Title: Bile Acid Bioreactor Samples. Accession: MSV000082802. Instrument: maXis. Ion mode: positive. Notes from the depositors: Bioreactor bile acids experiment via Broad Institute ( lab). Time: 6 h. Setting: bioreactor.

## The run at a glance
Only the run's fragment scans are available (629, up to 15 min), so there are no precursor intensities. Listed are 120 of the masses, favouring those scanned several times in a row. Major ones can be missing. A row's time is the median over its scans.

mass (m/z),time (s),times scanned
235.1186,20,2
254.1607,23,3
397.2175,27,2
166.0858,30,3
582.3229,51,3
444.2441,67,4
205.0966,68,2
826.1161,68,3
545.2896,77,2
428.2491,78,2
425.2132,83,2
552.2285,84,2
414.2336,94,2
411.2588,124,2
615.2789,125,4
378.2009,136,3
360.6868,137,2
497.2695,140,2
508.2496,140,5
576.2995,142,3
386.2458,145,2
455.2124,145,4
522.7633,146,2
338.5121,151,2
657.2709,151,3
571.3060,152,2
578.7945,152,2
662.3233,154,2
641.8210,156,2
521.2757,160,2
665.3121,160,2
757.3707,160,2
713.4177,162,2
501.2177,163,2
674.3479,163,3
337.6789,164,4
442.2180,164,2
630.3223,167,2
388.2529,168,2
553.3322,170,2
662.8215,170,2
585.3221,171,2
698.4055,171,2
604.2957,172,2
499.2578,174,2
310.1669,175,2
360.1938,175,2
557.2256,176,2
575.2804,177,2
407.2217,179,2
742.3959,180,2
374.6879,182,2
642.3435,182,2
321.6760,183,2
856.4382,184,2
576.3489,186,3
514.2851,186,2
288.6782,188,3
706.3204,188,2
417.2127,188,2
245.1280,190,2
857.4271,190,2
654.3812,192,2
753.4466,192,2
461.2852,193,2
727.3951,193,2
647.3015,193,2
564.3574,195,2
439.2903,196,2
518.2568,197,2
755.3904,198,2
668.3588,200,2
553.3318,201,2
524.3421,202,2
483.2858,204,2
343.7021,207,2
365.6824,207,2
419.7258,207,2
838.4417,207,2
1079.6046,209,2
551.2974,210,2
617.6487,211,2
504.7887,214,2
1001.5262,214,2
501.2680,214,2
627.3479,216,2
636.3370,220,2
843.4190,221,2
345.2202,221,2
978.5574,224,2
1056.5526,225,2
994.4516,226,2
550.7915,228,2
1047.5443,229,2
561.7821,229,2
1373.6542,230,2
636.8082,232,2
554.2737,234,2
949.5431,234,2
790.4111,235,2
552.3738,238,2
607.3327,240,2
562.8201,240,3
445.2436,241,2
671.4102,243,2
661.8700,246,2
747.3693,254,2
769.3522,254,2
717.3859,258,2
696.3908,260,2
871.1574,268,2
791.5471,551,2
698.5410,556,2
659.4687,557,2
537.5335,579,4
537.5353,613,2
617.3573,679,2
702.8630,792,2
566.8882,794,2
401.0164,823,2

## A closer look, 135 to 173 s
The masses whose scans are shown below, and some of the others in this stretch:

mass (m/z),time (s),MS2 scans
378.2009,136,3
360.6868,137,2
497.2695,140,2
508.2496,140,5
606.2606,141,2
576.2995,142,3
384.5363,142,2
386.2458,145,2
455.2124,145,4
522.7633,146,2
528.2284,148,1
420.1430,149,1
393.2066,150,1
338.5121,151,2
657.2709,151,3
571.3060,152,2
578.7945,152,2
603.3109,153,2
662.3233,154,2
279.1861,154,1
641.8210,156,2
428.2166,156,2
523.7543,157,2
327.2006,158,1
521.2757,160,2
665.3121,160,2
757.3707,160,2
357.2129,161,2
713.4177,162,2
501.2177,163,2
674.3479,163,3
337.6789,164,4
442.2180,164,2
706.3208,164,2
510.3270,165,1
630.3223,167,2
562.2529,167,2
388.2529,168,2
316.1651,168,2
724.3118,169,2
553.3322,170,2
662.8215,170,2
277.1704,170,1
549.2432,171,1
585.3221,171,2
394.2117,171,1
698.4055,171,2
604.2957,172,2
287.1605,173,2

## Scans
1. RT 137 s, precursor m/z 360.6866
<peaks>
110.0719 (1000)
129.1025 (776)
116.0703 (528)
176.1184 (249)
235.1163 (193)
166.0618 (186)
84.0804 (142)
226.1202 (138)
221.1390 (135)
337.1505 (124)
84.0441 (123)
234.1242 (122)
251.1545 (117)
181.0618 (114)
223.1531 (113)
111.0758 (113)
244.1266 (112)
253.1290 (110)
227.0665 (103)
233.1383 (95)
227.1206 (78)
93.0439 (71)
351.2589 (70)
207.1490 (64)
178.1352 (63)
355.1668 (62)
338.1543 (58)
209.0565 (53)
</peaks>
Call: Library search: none. Formula: undetermined. By mass alone: 116.0703 C5H10NO2+, 84.0804 C5H10N+.

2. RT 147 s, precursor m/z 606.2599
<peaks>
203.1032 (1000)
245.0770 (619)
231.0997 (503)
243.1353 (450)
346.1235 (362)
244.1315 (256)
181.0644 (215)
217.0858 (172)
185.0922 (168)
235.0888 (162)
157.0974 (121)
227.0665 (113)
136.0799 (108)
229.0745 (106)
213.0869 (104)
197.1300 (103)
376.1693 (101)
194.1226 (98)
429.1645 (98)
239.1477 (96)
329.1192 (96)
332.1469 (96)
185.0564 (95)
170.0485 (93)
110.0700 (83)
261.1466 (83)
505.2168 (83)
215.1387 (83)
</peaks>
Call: Ion C24H40N5O13+, likely [M+H]+ of C24H39N5O13; structure open. This scan alone may not settle the call. Estimated probability 0.92.
Peak formulas, by exact mass:
  505.2168 C20H33N4O11+ (loss of C4H7NO2)
  245.0770 C9H13N2O6+
  235.0888 C15H11N2O+
  227.0665 C9H11N2O5+
  217.0858 C13H13O3+
  215.1387 C10H19N2O3+
  213.0869 C9H13N2O4+
  203.1032 C8H15N2O4+
  194.1226 C5H16N5O3+
  185.0922 C8H13N2O3+
  185.0564 C7H9N2O4+
  181.0644 C13H9O+
  157.0974 C7H13N2O2+
  110.0700 C5H8N3+

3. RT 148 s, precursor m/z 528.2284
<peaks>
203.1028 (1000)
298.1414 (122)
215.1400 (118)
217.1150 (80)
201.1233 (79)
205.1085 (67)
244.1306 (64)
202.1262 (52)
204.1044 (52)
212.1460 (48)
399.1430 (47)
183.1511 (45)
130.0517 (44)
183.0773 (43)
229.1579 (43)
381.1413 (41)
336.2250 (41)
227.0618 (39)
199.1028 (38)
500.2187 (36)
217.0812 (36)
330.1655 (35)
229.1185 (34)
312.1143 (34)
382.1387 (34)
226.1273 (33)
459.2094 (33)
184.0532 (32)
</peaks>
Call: Best ion formula, uncertain: C22H34N5O10+. This scan alone may not settle the call. Estimated probability 0.72.
Peak formulas, by exact mass:
  229.1579 C16H21O+
  215.1400 C10H19N2O3+
  203.1028 C8H15N2O4+
  201.1233 C9H17N2O3+
  183.1511 C10H19N2O+
  183.0773 C8H11N2O3+

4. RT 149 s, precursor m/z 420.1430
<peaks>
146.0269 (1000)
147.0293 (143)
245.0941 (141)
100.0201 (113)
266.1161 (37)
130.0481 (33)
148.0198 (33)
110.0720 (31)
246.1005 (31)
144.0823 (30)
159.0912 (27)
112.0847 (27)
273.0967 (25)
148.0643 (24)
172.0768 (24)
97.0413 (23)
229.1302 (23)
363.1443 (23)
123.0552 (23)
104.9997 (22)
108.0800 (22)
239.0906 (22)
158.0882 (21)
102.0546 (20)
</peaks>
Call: Ion C16H26N3O8S+, likely [M+H]+ of C16H25N3O8S; structure open. Estimated probability 0.77.
Peak formulas, by exact mass:
  146.0269 C5H8NO2S+
  100.0201 C4H6NS+

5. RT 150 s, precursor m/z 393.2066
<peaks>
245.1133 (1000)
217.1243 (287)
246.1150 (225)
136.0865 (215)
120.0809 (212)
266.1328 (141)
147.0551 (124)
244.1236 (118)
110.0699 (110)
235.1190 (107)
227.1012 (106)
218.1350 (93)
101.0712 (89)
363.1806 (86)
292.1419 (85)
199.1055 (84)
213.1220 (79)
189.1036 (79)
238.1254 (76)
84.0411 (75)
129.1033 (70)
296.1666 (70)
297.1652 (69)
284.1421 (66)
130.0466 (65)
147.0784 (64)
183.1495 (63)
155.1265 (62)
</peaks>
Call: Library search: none. Candidate ion formulas, none certain: C17H33N2O6S+ 0.09. By mass alone: 101.0712 C4H9N2O+.

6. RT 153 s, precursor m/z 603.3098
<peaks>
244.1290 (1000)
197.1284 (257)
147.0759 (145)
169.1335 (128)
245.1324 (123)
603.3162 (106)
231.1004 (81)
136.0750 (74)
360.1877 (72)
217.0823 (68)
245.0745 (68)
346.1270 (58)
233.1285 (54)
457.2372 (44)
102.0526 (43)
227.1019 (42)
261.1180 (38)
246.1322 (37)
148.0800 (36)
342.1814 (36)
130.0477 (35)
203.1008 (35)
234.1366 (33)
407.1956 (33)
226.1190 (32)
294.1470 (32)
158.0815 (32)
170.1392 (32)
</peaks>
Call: Likely CC(C)C(N)C(=O)N1CCCC1C(=O)NC(Cc1ccc(O)cc1)C(=O)N1CCCC1C(=O)NC(CCC(N)=O)C(=O)O or a close isomer (C29H42N6O8, [M+H]+). Estimated probability 0.76. Likely class: Polypeptides.
Peak formulas, by exact mass:
  603.3162 C29H43N6O8+ precursor
  244.1290 C10H18N3O4+
  233.1285 C13H17N2O2+
  197.1284 C10H17N2O2+
  169.1335 C9H17N2O+
  147.0759 C5H11N2O3+
  136.0750 C8H10NO+

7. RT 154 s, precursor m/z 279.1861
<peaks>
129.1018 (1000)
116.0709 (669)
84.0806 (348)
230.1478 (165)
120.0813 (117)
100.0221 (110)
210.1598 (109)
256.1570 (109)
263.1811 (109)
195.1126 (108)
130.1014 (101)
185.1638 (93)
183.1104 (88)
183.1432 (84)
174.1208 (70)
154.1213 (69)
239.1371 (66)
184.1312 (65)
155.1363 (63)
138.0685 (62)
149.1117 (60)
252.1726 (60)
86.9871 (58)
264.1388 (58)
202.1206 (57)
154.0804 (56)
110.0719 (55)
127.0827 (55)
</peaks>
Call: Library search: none. Formula: undetermined. By mass alone: 116.0709 C5H10NO2+, 84.0806 C5H10N+. Commonly read as 84.0806 (lysine or pipecolate immonium), though other structures fit.

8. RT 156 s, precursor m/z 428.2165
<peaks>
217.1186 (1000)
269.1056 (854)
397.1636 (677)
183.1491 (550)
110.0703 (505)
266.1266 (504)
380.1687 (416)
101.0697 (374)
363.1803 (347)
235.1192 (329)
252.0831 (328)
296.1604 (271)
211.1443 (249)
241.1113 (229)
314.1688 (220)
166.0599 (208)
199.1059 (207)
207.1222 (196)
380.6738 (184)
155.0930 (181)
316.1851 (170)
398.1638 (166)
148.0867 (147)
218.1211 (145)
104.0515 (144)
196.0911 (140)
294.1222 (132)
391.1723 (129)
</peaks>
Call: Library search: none. Candidate ion formulas, none certain: C23H30N3O5+ 0.11. By mass alone: 101.0697 C4H9N2O+.

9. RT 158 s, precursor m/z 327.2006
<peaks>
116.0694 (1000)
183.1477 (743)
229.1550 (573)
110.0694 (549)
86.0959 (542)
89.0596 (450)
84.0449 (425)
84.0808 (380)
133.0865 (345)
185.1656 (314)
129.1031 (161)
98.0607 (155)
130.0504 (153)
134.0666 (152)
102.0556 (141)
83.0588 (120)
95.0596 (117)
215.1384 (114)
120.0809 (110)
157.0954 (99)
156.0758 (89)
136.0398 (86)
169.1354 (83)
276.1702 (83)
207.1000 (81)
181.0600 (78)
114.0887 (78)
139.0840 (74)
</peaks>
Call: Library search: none. Formula: undetermined. By mass alone: 169.1354 C9H17N2O+, 116.0694 C5H10NO2+, 102.0556 C4H8NO2+, 89.0596 C4H9O2+, 86.0959 C5H12N+, 84.0808 C5H10N+, 84.0449 C4H6NO+. Commonly read as 89.0596 (polyethylene glycol unit), 86.0959 (leucine or isoleucine immonium), 84.0808 (lysine or pipecolate immonium), though other structures fit.

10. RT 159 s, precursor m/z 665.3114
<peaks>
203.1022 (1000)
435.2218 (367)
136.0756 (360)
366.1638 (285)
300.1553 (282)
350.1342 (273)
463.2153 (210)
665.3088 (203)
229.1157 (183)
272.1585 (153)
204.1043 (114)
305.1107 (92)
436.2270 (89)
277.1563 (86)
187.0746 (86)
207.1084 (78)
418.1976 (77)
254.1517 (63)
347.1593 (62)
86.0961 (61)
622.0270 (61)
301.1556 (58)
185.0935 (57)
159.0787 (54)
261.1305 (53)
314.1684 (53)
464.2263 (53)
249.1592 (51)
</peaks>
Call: Ion C30H45N6O11+, likely [M+H]+ of C30H44N6O11; structure open. Estimated probability 0.76.
Peak formulas, by exact mass:
  665.3088 C30H45N6O11+ precursor
  300.1553 C13H22N3O5+
  249.1592 C14H21N2O2+
  207.1084 C6H15N4O4+
  185.0935 C8H13N2O3+
  136.0756 C8H10NO+
  86.0961 C5H12N+

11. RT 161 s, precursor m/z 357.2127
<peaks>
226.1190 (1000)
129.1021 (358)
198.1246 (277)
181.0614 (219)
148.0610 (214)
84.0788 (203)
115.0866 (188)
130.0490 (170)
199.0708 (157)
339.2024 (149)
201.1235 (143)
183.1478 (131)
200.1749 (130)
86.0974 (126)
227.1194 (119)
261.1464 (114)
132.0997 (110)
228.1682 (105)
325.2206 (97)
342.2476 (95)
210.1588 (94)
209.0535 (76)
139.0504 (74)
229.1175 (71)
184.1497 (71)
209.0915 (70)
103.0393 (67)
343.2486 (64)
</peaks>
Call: Best ion formula, uncertain: C16H29N4O5+. Estimated probability 0.81.
Peak formulas, by exact mass:
  339.2024 C16H27N4O4+ (loss of H2O)
  261.1464 C11H21N2O5+ (loss of C5H8N2)
  229.1175 C10H17N2O4+ (loss of C6H12N2O)
  228.1682 C11H22N3O2+ (loss of C5H7NO3)
  226.1190 C10H16N3O3+ (loss of C6H13NO2)
  210.1588 C11H20N3O+ (loss of C5H9NO4)
  209.0915 C10H13N2O3+ (loss of C6H16N2O2)
  201.1235 C9H17N2O3+ (loss of C7H12N2O2)
  200.1749 C10H22N3O+ (loss of C6H7NO4)
  199.0708 C8H11N2O4+ (loss of C8H18N2O)
  198.1246 C9H16N3O2+ (loss of C7H13NO3)
  183.1478 C10H19N2O+ (loss of C6H10N2O4)
  181.0614 C8H9N2O3+ (loss of C8H20N2O2)
  148.0610 C5H10NO4+
  139.0504 C6H7N2O2+
  130.0490 C5H8NO3+
  129.1021 C6H13N2O+
  115.0866 C5H11N2O+
  103.0393 C4H7O3+
  86.0974 C5H12N+

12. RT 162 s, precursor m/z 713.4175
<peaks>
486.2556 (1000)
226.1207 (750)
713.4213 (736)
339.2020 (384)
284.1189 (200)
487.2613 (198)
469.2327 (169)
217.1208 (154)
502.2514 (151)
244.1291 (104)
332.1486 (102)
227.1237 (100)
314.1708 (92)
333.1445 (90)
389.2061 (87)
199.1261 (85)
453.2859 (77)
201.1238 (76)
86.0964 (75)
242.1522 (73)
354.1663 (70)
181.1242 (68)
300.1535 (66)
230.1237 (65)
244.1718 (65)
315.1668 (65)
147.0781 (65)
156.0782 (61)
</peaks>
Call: Composition C32H57N8O10+; not identified further. Estimated probability 0.96. Likely class: Carboxylic acids and derivatives. This scan alone may not settle the call.
Peak formulas, by exact mass:
  713.4213 C32H57N8O10+ precursor
  502.2514 C21H36N5O9+
  244.1718 C16H22NO+
  230.1237 C8H16N5O3+
  201.1238 C9H17N2O3+
  181.1242 C11H17O2+
  147.0781 C5H11N2O3+
  86.0964 C5H12N+

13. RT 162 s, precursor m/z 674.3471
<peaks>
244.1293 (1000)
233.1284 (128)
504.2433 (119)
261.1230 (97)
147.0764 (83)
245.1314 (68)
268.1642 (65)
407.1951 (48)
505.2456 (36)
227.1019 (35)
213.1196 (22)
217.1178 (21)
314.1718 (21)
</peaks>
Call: Tentatively CC(N)C(=O)NC(C(=O)N1CCCC1C(=O)NC(Cc1ccc(O)cc1)C(=O)N1CCCC1C(=O)NC(CCC(N)=O)C(=O)O)C(C)C or a related isomer (C32H47N7O9, [M+H]+). Estimated probability 0.50.
Peak formulas, by exact mass:
  261.1230 C14H17N2O3+
  233.1284 C13H17N2O2+
  147.0764 C5H11N2O3+

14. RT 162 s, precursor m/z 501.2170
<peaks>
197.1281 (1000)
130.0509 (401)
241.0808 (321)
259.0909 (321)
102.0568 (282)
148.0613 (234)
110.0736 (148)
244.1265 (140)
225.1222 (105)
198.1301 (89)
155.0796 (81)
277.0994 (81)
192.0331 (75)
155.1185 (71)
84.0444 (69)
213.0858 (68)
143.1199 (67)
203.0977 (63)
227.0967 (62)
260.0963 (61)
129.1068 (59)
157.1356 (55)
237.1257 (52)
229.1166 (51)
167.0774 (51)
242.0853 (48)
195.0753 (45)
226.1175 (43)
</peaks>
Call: Ion C21H33N4O10+, likely [M+H]+ of C21H32N4O10; structure open. Estimated probability 0.85. Likely class: Polypeptides.
Peak formulas, by exact mass:
  277.0994 C5H17N4O9+
  244.1265 C10H18N3O4+
  241.0808 C10H13N2O5+
  227.0967 C5H15N4O6+
  226.1175 C10H16N3O3+
  225.1222 C11H17N2O3+
  213.0858 C9H13N2O4+
  197.1281 C10H17N2O2+
  195.0753 C9H11N2O3+
  155.1185 C8H15N2O+
  155.0796 C7H11N2O2+
  148.0613 C5H10NO4+
  130.0509 C5H8NO3+
  84.0444 C4H6NO+
Structure candidates for C21H32N4O10 [M+H]+, most likely first:
  CC(C)CC(NC(=O)C1CCC(=O)N1)C(=O)NC(CCC(=O)O)C(=O)NC(CCC(=O)O)C(=O)O (in silico), p=0.08
  CCC(C)C(NC(=O)C1CCC(=O)N1)C(=O)NC(CCC(=O)O)C(=O)NC(CCC(=O)O)C(=O)O (in silico), p=0.07
  not listed, p=0.85

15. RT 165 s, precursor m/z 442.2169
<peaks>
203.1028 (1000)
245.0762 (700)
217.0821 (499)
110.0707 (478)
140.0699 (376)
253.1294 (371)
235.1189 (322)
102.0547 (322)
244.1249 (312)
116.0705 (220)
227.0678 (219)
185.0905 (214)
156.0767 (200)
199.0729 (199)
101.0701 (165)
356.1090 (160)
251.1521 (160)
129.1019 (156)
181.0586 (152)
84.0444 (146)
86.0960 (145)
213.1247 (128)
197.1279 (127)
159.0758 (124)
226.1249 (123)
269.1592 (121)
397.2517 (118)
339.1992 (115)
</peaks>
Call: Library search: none. Formula: undetermined. By mass alone: 116.0705 C5H10NO2+, 102.0547 C4H8NO2+, 101.0701 C4H9N2O+, 86.0960 C5H12N+.

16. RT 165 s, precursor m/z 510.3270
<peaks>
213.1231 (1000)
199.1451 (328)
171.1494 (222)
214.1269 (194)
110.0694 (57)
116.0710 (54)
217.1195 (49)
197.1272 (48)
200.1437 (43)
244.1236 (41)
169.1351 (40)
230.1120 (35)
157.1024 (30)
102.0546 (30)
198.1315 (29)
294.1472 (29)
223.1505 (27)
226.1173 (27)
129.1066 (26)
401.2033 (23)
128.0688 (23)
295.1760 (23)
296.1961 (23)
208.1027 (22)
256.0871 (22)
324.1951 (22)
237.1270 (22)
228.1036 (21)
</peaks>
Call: Likely CC(C)C(N)C(=O)NC(C(=O)NC(C(=O)N1CCCC1C(=O)N1CCCC1C(=O)O)C(C)C)C(C)C or a close isomer (C25H43N5O6, [M+H]+). Estimated probability 0.74. Likely class: Polypeptides.
Peak formulas, by exact mass:
  244.1236 C5H18N5O6+
  217.1195 C9H17N2O4+
  213.1231 C10H17N2O3+
  200.1437 C14H18N+
  199.1451 C10H19N2O2+
  197.1272 C10H17N2O2+
  171.1494 C9H19N2O+
  169.1351 C9H17N2O+
  116.0710 C5H10NO2+
  110.0694 C5H8N3+

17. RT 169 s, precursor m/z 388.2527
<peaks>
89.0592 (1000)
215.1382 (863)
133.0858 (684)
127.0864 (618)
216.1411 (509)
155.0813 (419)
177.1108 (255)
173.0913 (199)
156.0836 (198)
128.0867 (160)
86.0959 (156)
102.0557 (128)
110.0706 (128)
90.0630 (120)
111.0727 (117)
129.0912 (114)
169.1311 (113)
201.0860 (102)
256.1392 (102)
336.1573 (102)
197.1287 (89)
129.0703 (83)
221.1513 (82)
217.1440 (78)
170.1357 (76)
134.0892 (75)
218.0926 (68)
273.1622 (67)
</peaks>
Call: Composition C16H38NO9+; not identified further. This scan alone may not settle the call.

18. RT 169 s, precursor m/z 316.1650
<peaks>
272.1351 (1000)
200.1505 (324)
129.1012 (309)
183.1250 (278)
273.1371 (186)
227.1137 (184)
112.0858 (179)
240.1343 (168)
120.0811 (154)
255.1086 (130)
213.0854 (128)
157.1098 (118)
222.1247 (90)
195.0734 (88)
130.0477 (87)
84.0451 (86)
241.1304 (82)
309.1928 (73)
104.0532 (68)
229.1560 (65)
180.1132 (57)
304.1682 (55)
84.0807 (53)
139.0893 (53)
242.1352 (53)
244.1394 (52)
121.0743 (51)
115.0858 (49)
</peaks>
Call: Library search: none. Formula: undetermined. By mass alone: 84.0807 C5H10N+, 84.0451 C4H6NO+.

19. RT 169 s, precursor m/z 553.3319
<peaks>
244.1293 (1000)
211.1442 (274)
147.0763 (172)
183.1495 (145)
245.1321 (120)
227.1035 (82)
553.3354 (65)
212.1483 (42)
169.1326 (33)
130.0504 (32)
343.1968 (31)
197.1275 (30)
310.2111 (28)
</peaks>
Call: Tentatively CC(C)CC(N)C(=O)N1CCCC1C(=O)NC(C(=O)N1CCCC1C(=O)NC(CCC(N)=O)C(=O)O)C(C)C or a related isomer (C26H44N6O7, [M+H]+). Estimated probability 0.54.
Peak formulas, by exact mass:
  553.3354 C26H45N6O7+ precursor
  244.1293 C10H18N3O4+
  211.1442 C11H19N2O2+
  183.1495 C10H19N2O+
  147.0763 C5H11N2O3+

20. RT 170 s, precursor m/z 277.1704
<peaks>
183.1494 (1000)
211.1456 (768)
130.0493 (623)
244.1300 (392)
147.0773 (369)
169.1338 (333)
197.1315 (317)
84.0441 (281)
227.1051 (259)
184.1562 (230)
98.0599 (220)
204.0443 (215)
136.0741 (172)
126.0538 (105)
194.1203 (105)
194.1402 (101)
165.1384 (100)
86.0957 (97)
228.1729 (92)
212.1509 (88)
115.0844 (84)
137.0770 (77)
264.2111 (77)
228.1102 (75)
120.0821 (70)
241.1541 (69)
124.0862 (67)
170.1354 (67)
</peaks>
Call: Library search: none. Formula: undetermined. By mass alone: 86.0957 C5H12N+.

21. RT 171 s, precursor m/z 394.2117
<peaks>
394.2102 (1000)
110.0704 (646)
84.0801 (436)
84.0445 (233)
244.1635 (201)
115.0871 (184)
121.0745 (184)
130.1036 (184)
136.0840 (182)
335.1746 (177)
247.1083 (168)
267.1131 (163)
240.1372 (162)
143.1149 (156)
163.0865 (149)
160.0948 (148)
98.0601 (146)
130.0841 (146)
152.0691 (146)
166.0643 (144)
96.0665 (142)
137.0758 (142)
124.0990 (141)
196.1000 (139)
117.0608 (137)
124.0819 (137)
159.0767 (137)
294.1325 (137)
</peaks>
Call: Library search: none. Formula: undetermined. By mass alone: 115.0871 C5H11N2O+, 84.0801 C5H10N+. Commonly read as 84.0801 (lysine or pipecolate immonium), though other structures fit.

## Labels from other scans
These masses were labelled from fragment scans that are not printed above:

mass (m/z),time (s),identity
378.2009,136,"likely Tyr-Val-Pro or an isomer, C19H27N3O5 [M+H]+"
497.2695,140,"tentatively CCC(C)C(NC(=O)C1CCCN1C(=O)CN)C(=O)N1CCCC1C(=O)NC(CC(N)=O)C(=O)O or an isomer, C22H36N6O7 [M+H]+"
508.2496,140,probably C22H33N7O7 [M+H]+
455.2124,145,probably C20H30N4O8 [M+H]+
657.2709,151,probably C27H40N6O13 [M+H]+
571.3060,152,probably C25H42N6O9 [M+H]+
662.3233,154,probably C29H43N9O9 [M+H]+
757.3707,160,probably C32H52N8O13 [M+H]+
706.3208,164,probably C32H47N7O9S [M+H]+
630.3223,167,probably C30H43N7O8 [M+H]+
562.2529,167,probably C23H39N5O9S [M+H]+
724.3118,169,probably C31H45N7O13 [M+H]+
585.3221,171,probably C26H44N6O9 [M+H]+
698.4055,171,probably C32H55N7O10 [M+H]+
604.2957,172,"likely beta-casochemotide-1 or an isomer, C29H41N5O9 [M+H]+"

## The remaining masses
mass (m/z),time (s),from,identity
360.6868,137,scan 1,unknown
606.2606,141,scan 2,probably C24H39N5O13 [M+H]+
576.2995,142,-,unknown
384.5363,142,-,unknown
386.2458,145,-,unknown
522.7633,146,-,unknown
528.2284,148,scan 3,tentatively C22H34N5O10+
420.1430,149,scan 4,probably C16H25N3O8S [M+H]+
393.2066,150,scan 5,unknown
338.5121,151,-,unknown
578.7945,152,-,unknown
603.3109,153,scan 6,"likely CC(C)C(N)C(=O)N1CCCC1C(=O)NC(Cc1ccc(O)cc1)C(=O)N1CCCC1C(=O)NC(CCC(N)=O)C(=O)O or an isomer, C29H42N6O8 [M+H]+"
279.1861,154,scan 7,unknown
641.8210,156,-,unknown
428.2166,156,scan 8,unknown
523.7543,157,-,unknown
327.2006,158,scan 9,unknown
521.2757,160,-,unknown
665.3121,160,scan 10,probably C30H44N6O11 [M+H]+
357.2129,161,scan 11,tentatively C16H29N4O5+
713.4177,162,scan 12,probably C32H57N8O10+
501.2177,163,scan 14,probably C21H32N4O10 [M+H]+
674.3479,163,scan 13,"tentatively CC(N)C(=O)NC(C(=O)N1CCCC1C(=O)NC(Cc1ccc(O)cc1)C(=O)N1CCCC1C(=O)NC(CCC(N)=O)C(=O)O)C(C)C or an isomer, C32H47N7O9 [M+H]+"
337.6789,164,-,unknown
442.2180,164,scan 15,unknown
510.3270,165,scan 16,"likely CC(C)C(N)C(=O)NC(C(=O)NC(C(=O)N1CCCC1C(=O)N1CCCC1C(=O)O)C(C)C)C(C)C or an isomer, C25H43N5O6 [M+H]+"
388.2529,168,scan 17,probably C16H38NO9+
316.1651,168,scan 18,unknown
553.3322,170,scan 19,"tentatively CC(C)CC(N)C(=O)N1CCCC1C(=O)NC(C(=O)N1CCCC1C(=O)NC(CCC(N)=O)C(=O)O)C(C)C or an isomer, C26H44N6O7 [M+H]+"
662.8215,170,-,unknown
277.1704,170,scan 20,unknown
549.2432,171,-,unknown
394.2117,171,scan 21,unknown
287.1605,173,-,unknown